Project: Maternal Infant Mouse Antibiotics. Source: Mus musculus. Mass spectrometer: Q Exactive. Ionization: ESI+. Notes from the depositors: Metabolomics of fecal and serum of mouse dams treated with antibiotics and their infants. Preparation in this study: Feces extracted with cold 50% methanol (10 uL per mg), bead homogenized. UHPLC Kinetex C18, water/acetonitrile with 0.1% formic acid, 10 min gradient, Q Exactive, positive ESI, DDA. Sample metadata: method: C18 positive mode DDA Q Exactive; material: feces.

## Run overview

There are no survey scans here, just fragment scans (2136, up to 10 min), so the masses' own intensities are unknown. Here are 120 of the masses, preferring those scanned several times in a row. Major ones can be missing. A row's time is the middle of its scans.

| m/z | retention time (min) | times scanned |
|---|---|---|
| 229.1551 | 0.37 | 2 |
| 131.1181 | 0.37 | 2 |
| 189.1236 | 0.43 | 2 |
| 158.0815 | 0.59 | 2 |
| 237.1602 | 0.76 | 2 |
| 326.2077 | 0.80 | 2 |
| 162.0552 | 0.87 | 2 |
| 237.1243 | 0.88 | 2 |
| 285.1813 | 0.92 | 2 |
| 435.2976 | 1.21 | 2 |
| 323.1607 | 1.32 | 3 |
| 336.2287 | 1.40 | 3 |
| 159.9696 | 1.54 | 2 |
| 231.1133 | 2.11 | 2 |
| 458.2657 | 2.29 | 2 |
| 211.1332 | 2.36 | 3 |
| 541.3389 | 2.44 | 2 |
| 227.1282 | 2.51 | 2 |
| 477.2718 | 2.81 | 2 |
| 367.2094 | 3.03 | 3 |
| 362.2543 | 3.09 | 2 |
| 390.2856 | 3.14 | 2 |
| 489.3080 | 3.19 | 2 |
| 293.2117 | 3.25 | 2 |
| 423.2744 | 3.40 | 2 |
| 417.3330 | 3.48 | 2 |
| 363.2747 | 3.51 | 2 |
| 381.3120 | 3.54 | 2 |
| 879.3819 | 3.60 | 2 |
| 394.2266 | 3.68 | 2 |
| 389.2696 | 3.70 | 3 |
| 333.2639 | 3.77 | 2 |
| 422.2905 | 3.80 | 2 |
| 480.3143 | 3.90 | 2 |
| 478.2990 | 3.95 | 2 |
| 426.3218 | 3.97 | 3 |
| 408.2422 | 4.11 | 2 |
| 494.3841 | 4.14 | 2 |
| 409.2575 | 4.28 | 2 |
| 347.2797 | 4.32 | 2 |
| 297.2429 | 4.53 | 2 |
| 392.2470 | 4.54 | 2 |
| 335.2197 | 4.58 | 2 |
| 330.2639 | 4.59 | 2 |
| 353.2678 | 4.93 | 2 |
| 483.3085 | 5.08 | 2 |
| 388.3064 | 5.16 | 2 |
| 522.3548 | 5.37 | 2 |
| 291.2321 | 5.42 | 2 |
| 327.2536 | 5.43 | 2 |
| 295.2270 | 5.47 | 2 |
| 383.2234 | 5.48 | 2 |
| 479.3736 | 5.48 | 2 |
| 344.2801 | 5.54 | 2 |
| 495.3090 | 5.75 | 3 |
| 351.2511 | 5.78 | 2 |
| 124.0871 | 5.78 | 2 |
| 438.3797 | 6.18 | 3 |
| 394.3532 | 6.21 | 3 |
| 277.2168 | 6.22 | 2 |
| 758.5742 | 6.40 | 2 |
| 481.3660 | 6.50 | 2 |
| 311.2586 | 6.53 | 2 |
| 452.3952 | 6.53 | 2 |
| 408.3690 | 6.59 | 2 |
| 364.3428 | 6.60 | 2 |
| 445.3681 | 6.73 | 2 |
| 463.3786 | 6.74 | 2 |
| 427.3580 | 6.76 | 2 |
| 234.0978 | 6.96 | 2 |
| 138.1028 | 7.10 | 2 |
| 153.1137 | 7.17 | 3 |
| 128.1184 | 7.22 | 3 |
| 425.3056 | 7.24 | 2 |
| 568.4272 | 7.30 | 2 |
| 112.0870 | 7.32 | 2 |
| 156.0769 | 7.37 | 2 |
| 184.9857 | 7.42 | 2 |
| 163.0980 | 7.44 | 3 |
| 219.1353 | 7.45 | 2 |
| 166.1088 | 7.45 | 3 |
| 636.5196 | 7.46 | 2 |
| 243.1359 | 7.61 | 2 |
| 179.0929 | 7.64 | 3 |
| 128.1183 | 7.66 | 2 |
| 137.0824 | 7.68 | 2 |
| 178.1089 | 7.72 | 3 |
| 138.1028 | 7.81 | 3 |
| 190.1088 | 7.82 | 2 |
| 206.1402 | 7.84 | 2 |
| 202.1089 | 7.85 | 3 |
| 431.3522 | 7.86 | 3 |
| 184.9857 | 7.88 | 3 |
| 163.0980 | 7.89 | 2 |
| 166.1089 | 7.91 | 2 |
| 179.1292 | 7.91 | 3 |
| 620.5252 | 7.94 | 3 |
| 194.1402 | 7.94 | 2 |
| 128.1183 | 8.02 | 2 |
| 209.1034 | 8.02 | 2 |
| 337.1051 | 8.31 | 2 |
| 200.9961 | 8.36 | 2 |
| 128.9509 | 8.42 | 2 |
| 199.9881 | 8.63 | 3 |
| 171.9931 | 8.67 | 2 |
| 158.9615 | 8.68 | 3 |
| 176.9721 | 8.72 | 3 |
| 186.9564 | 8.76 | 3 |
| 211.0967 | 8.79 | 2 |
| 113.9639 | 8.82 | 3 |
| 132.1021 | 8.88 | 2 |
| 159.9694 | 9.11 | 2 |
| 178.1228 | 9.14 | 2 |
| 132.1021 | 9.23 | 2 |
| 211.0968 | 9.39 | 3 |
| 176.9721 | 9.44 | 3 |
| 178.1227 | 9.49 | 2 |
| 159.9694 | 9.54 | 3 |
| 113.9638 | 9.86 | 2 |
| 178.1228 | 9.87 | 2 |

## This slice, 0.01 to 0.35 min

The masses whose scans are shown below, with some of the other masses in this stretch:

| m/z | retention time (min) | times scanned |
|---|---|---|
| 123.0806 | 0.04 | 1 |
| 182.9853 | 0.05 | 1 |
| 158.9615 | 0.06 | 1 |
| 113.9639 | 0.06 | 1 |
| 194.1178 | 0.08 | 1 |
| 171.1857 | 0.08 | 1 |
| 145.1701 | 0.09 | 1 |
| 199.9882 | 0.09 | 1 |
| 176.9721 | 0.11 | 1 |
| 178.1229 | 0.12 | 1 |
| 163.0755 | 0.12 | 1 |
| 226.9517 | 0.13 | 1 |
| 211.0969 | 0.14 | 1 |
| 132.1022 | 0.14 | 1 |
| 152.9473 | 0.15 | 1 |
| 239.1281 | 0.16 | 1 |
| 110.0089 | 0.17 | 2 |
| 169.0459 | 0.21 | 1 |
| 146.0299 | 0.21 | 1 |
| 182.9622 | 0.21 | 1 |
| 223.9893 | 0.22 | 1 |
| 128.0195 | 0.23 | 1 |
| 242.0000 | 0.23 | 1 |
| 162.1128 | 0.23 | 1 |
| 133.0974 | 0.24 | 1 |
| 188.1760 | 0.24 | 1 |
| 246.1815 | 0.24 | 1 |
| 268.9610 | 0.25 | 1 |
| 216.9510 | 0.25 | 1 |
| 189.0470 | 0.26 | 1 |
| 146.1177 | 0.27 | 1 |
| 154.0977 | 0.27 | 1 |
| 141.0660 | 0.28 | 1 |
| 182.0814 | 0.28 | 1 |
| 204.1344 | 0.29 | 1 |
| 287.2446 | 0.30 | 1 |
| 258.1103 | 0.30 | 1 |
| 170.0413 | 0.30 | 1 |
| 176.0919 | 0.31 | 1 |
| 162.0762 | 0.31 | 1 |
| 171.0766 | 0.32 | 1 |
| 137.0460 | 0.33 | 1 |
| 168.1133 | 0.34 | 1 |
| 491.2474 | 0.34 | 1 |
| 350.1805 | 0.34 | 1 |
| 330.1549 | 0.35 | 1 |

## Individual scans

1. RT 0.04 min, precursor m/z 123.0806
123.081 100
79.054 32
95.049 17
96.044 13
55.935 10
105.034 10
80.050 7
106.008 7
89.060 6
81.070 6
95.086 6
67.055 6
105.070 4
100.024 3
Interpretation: C8H11O+; most likely C8H10O as [M+H]+. No structure assigned.
Fragment ions:
  123.081: precursor
  105.070: C8H9+ (loss of H2O)
  95.086: C7H11+ (loss of CO)
  95.049: C6H7O+ (loss of C2H4)
  81.070: C6H9+ (loss of C2H2O)
  79.054: C6H7+ (loss of C2H4O)
  67.055: C5H7+ (loss of C3H4O)
Structure candidates for C8H10O [M+H]+, most likely first:
  2-Phenylethanol, OCCc1ccccc1: 0.12
  1-Phenylethanol, CC(O)c1ccccc1: 0.05
  2-Ethylphenol, CCc1ccccc1O: 0.05
  something else: 0.78

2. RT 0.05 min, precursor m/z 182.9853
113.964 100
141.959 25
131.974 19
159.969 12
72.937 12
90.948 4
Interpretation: Likely inorganic or metal-containing ion.

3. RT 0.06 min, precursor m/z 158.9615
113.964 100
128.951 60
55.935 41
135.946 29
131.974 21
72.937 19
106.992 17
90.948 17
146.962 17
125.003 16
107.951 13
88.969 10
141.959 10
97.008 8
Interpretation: Likely salt cluster ion.

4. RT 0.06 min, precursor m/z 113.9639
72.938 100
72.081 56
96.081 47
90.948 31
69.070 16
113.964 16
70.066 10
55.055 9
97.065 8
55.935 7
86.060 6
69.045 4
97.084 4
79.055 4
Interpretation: Likely iron adduct ion: FeC2H4NO+. This scan alone may not settle the call.

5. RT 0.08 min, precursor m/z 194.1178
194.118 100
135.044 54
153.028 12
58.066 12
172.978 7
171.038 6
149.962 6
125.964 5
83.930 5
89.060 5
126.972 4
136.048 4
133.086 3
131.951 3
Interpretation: C11H16NO2+; most likely C11H15NO2 as [M+H]+. No structure assigned.
Fragment ions:
  194.118: precursor
  135.044: C8H7O2+ (loss of C3H9N)
  58.066: C3H8N+ (loss of C8H8O2)

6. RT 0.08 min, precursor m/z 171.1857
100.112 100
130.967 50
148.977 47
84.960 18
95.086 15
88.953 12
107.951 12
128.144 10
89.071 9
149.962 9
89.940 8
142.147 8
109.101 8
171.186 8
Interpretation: C10H23N2+; most likely C10H22N2 as [M+H]+. No structure assigned. Some main peaks are unassigned, so the spectrum may be mixed.

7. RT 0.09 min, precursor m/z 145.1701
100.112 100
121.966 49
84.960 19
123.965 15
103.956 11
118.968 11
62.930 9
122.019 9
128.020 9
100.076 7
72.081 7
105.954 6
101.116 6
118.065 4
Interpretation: C8H21N2+; most likely C8H20N2 as [M+H]+. No structure assigned. Some main peaks are unassigned, so the spectrum may be mixed.

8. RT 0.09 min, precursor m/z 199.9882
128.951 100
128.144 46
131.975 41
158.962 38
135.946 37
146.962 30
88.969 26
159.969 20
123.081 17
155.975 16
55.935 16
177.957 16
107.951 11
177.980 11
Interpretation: Likely inorganic or metal-containing ion.

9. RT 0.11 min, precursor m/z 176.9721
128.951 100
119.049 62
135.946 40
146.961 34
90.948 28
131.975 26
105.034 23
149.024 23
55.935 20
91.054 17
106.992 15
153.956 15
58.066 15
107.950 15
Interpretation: Likely iron adduct ion: FeC3H7NO4+.

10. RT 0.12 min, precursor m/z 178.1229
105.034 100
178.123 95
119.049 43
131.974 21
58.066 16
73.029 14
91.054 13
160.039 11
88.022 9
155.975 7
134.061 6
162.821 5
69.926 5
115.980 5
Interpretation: Ion formula probably C11H16NO+. Possibly formed in the source.
Fragment ions:
  178.123: precursor
  134.061: C8H8NO+ (loss of C3H8)
  119.049: C8H7O+ (loss of C3H9N)
  105.034: C7H5O+ (loss of C4H11N)
  91.054: C7H7+ (loss of C4H9NO)
  58.066: C3H8N+ (loss of C8H8O)

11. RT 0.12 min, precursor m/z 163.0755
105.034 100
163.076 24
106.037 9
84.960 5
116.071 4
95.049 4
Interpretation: [M+H]+ of C10H10O2; a weak lead is Benzoylacetone, CC(=O)CC(=O)c1ccccc1 or something close to it.
Fragment ions:
  163.076: precursor
  105.034: C7H5O+ (loss of C3H6O)
  95.049: C6H7O+ (loss of C4H4O)
Structure candidates for C10H10O2 [M+H]+, most likely first:
  Benzoylacetone, CC(=O)CC(=O)c1ccccc1: 0.44
  something else: 0.56

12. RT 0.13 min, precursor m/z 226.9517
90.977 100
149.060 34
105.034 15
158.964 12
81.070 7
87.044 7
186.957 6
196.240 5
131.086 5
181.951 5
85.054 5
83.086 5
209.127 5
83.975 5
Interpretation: Likely salt cluster ion.

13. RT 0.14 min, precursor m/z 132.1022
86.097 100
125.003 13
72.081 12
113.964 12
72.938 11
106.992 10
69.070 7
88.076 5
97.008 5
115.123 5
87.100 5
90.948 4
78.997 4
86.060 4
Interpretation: C6H14NO2+; most likely C6H13NO2 as [M+H]+. No structure assigned.
Fragment ions:
  88.076: C4H10NO+ (loss of C2H4O)
  86.097: C5H12N+ (loss of CH2O2)
  86.060: C4H8NO+ (loss of C2H6O)
  72.081: C4H10N+ (loss of C2H4O2)
  69.070: C5H9+ (loss of CH5NO2)
Structure candidates for C6H13NO2 [M+H]+, most likely first:
  Leucine, CC(C)CC(N)C(=O)O: 0.29
  Isoleucine, CCC(C)C(N)C(=O)O: 0.10
  something else: 0.61

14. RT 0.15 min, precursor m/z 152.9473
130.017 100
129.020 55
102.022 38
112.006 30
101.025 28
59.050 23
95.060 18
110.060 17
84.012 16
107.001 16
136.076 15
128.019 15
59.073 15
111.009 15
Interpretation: No confident formula. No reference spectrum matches.

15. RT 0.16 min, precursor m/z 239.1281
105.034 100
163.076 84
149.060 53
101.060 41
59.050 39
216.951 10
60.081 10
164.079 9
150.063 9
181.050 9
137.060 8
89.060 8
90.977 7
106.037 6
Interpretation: C13H19O4+; most likely C13H18O4 as [M+H]+. No structure assigned.
Fragment ions:
  181.050: C9H9O4+ (loss of C4H10)
  163.076: C10H11O2+ (loss of C3H8O2)
  149.060: C9H9O2+ (loss of C4H10O2)
  137.060: C8H9O2+ (loss of C5H10O2)
  105.034: C7H5O+ (loss of C6H14O3)
  101.060: C5H9O2+ (loss of C8H10O2)
  89.060: C4H9O2+ (loss of C9H10O2)
  59.050: C3H7O+ (loss of C10H12O3)

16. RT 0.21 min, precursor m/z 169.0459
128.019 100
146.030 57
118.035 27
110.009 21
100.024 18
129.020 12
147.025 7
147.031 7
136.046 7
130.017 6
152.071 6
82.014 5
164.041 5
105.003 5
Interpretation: Likely magnesium adduct ion: MgC5H9N2O3+. This scan alone may not settle the call.

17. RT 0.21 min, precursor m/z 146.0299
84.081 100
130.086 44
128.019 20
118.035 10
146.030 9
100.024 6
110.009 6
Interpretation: Likely magnesium adduct ion: MgC3H8NO4+.

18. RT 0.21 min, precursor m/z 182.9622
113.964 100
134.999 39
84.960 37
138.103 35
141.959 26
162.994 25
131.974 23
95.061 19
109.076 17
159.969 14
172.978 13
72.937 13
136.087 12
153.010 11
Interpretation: No confident formula. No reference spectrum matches.

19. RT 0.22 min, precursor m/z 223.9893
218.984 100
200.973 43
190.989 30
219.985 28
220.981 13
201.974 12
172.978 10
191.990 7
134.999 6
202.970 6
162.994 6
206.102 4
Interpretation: Likely metal adduct ion.

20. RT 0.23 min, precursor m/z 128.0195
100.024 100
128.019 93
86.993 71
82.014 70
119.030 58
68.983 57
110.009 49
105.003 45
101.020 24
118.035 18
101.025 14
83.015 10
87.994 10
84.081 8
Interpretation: Likely magnesium adduct ion: MgC3H6NO3+.

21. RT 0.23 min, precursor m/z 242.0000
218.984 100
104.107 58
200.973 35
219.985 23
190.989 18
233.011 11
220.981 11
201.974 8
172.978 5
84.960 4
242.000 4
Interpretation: Likely inorganic or metal-containing ion.

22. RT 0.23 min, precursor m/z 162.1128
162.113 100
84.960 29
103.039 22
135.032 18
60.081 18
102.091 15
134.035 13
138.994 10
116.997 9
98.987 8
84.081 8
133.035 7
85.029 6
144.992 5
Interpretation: Ion formula probably C7H16NO3+.

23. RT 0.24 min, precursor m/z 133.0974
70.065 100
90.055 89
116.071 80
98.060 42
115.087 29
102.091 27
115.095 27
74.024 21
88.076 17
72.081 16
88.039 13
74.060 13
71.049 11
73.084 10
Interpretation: C5H13N2O2+; most likely C5H12N2O2 as [M+H]+. No structure assigned. Class: Carboxylic acids and derivatives.
Fragment ions:
  116.071: C5H10NO2+ (loss of NH3)
  115.087: C5H11N2O+ (loss of H2O)
  98.060: C5H8NO+ (loss of H2O + NH3)
  90.055: C3H8NO2+ (loss of C2H5N)
  88.076: C4H10NO+ (loss of CH3NO)
  88.039: C3H6NO2+ (loss of C2H7N)
  74.060: C3H8NO+ (loss of C2H5NO)
  74.024: C2H4NO2+ (loss of C3H9N)
  72.081: C4H10N+ (loss of CH3NO2)
  71.049: C4H7O+ (loss of CH6N2O)
  70.065: C4H8N+ (loss of CH5NO2)

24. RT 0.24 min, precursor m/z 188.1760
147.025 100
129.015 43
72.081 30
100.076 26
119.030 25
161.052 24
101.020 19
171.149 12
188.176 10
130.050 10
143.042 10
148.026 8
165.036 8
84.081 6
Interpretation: Tentatively N1-Acetylspermidine, CC(=O)NCCCNCCCCN (C9H21N3O, [M+H]+). Some main peaks are unassigned, so the spectrum may be mixed.

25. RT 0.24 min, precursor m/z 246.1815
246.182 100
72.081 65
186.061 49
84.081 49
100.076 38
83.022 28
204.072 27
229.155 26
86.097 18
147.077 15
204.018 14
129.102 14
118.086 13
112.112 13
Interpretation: C11H24N3O3+; most likely C11H23N3O3 as [M+H]+. No structure assigned.
Fragment ions:
  246.182: precursor
  229.155: C11H21N2O3+ (loss of NH3)
  147.077: C5H11N2O3+ (loss of C6H13N)
  129.102: C6H13N2O+ (loss of C5H11NO2)
  118.086: C5H12NO2+ (loss of C6H12N2O)
  112.112: C7H14N+ (loss of C4H10N2O3)
  100.076: C5H10NO+ (loss of C6H14N2O2)
  86.097: C5H12N+ (loss of C6H12N2O3)
  84.081: C5H10N+ (loss of C6H14N2O3)
  72.081: C4H10N+ (loss of C7H14N2O3)
Structure candidates for C11H23N3O3 [M+H]+, most likely first:
  N8-succinylspermidine, NCCCNCCCCNC(=O)CCC(=O)O: 0.45
  something else: 0.55

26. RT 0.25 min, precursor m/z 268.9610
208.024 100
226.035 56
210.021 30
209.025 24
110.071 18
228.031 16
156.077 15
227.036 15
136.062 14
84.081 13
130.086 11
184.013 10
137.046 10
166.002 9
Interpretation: No confident formula. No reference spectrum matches.

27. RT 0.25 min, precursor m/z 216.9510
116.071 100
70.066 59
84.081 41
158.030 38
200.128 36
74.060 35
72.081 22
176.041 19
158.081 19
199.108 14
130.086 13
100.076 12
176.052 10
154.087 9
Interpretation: Likely inorganic or metal-containing ion. This scan alone may not settle the call.

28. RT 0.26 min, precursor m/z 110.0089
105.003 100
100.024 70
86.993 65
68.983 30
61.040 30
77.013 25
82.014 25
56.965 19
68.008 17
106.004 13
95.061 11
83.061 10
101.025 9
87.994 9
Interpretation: Likely magnesium adduct ion: MgC3H4NO2+.

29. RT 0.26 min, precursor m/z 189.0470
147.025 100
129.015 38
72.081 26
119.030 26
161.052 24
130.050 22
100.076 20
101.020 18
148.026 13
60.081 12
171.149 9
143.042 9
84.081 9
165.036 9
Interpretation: Likely magnesium adduct ion: MgC3H9N4O4+. This scan alone may not settle the call.

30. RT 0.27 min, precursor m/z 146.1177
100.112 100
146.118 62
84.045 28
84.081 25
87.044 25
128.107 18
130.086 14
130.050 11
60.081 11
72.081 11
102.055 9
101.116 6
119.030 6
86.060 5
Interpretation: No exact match. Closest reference: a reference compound, CC(O)CNC(C)C(=O)O ([M+H]+ 148.0968), shifted by -1.9793 (+CH2 -O). Likely C7H15NO2, observed as [M+H]+. The formula is firmer than the structure.
Fragment ions:
  146.118: precursor
  130.086: C6H12NO2+ (loss of CH4)
  128.107: C7H14NO+ (loss of H2O)
  102.055: C4H8NO2+ (loss of C3H8)
  100.112: C6H14N+ (loss of CH2O2)
  84.081: C5H10N+ (loss of C2H6O2)
  84.045: C4H6NO+
  72.081: C4H10N+ (loss of C3H6O2)

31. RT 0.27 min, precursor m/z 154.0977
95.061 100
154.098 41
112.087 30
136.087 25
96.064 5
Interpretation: [M+H]+ of C7H11N3O, probably N-Acetylhistamine, CC(=O)NCCc1c[nH]cn1.
Fragment ions:
  154.098: precursor
  136.087: C7H10N3+ (loss of H2O)
  112.087: C5H10N3+ (loss of C2H2O)
  95.061: C5H7N2+ from *CCc1c[nH]cn1
Structure candidates for C7H11N3O [M+H]+, most likely first:
  N-Acetylhistamine, CC(=O)NCCc1c[nH]cn1: 0.88
  something else: 0.12

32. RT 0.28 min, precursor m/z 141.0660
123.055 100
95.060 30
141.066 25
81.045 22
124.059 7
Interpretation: Tentatively imidazole propionate, O=C(O)CCc1c[nH]cn1 (C6H8N2O2, [M+H]+).
Fragment ions:
  141.066: precursor
  123.055: C6H7N2O+ (loss of H2O)
  95.060: C5H7N2+ (loss of CH2O2)
  81.045: C4H5N2+ (loss of C2H4O2)
Structure candidates for C6H8N2O2 [M+H]+, most likely first:
  imidazole propionate, O=C(O)CCc1c[nH]cn1: 0.53
  2-(1,2-dihydropyrazin-2-yl)acetic acid, O=C(O)CC1C=NC=CN1: 0.05
  something else: 0.42

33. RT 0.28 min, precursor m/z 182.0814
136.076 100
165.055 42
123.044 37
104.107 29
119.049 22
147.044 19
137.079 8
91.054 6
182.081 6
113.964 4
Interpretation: Level 2: Tyrosine | C9H11NO3 | [M+H]+ | NC(Cc1ccc(O)cc1)C(=O)O.
Fragment ions:
  182.081: precursor
  165.055: C9H9O3+ (loss of NH3)
  147.044: C9H7O2+ (loss of H2O + NH3)
  136.076: C8H10NO+ (loss of CH2O2)
  123.044: C7H7O2+ (loss of C2H5NO)
  119.049: C8H7O+ (loss of CH5NO2)
  91.054: C7H7+ (loss of C2H5NO3)

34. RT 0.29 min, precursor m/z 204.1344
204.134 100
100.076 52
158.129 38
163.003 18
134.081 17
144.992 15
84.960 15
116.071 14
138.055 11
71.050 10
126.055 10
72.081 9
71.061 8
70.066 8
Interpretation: Ion formula probably C8H18N3O3+.
Fragment ions:
  204.134: precursor
  158.129: C7H16N3O+ (loss of CH2O2)
  134.081: C5H12NO3+ (loss of C3H6N2)
  126.055: C6H8NO2+
  116.071: C5H10NO2+ (loss of C3H8N2O)
  100.076: C5H10NO+ (loss of C3H8N2O2)
  72.081: C4H10N+ (loss of C4H8N2O3)
  71.061: C3H7N2+ (loss of C5H11NO3)
  71.050: C4H7O+ (loss of C4H11N3O2)
  70.066: C4H8N+ (loss of C4H10N2O3)

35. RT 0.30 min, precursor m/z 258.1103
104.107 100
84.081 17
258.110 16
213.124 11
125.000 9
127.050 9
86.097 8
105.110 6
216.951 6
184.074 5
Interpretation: Composition C8H21NO6P+; not identified further. Class: Glycerophospholipids.
Fragment ions:
  258.110: precursor
  184.074: C5H15NO4P+ (loss of C3H6O2)
  125.000: C2H6O4P+ (loss of C6H15NO2)
  104.107: C5H14NO+ (loss of C3H7O5P)
  86.097: C5H12N+ (loss of C3H9O6P)
  84.081: C5H10N+

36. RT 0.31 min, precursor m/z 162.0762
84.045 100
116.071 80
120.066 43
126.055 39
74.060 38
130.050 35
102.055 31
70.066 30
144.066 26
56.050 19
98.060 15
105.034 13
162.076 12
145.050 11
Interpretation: C6H12NO4+; most likely C6H11NO4 as [M+H]+. No structure assigned.
Fragment ions:
  162.076: precursor
  145.050: C6H9O4+ (loss of NH3)
  144.066: C6H10NO3+ (loss of H2O)
  130.050: C5H8NO3+ (loss of CH4O)
  126.055: C6H8NO2+ (loss of 2 H2O)
  120.066: C4H10NO3+ (loss of C2H2O)
  116.071: C5H10NO2+ (loss of CH2O2)
  102.055: C4H8NO2+ (loss of C2H4O2)
  98.060: C5H8NO+ (loss of CH2O2 + H2O)
  84.045: C4H6NO+ (loss of C2H6O3)
  74.060: C3H8NO+ (loss of C3H4O3)
  70.066: C4H8N+ (loss of C2H4O4)
  56.050: C3H6N+ (loss of C3H6O4)
Structure candidates for C6H11NO4 [M+H]+, most likely first:
  Glutamic acid gamma methyl ester, COC(=O)CCC(N)C(=O)O: 0.07
  N-acetyl-threonine, CC(=O)NC(C(=O)O)C(C)O: 0.05
  O-acetyl-threonine, CC(=O)OC(C)C(N)C(=O)O: 0.05
  something else: 0.83

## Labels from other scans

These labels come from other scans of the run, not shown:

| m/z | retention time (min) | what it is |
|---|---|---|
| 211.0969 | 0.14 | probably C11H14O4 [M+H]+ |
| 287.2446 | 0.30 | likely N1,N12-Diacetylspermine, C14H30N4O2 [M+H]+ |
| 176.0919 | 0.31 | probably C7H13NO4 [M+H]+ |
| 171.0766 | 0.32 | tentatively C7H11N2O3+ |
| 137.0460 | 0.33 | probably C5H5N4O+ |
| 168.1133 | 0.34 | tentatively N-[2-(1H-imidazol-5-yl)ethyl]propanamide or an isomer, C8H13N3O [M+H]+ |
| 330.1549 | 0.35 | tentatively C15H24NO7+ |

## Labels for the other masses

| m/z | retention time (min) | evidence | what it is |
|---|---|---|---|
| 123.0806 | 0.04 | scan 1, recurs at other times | probably C8H10O [M+H]+ (perhaps background, or a peak's tail) |
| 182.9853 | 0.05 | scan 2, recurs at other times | probably an inorganic or metal-containing ion (perhaps background, or a peak's tail) |
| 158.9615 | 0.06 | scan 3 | probably a salt cluster ion |
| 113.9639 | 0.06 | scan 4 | probably an iron adduct ion |
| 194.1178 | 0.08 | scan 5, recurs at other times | probably C11H15NO2 [M+H]+ (perhaps background, or a peak's tail) |
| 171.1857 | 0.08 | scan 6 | probably C10H22N2 [M+H]+ (the spectrum may be mixed) |
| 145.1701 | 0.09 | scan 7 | probably C8H20N2 [M+H]+ (the spectrum may be mixed) |
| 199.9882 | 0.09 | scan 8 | probably an inorganic or metal-containing ion |
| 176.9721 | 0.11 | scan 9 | probably an iron adduct ion |
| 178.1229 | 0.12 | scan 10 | tentatively C11H16NO+ |
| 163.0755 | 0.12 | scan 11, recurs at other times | tentatively Benzoylacetone or an isomer, C10H10O2 [M+H]+ (perhaps background, or a peak's tail) |
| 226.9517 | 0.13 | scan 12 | probably a salt cluster ion |
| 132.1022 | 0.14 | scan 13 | probably C6H13NO2 [M+H]+ |
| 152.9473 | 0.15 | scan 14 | not assigned |
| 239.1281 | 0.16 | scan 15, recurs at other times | probably C13H18O4 [M+H]+ (perhaps background, or a peak's tail) |
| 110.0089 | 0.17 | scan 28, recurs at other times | probably a magnesium adduct ion (perhaps background, or a peak's tail) |
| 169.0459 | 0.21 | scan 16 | probably a magnesium adduct ion |
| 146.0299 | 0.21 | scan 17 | probably a magnesium adduct ion |
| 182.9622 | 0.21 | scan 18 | not assigned |
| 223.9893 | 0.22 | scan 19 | probably a metal adduct ion |
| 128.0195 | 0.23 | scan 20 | probably a magnesium adduct ion |
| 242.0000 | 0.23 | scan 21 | probably an inorganic or metal-containing ion |
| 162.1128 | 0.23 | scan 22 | tentatively C7H16NO3+ |
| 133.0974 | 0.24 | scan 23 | probably C5H12N2O2 [M+H]+ |
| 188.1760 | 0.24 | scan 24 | tentatively N1-Acetylspermidine, C9H21N3O [M+H]+ (the spectrum may be mixed) |
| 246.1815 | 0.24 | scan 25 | probably C11H23N3O3 [M+H]+ |
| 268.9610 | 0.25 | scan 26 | not assigned |
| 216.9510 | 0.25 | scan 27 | probably an inorganic or metal-containing ion |
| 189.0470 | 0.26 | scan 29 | probably a magnesium adduct ion |
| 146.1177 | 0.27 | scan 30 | probably C7H15NO2 [M+H]+ |
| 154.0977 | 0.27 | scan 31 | likely N-Acetylhistamine, C7H11N3O [M+H]+ |
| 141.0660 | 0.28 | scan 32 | tentatively imidazole propionate, C6H8N2O2 [M+H]+ |
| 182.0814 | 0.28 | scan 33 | putatively Tyrosine, C9H11NO3 [M+H]+ |
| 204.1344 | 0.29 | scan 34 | tentatively C8H18N3O3+ |
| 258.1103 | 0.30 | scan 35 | C8H21NO6P+ |
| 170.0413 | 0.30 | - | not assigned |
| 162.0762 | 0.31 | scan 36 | probably C6H11NO4 [M+H]+ |
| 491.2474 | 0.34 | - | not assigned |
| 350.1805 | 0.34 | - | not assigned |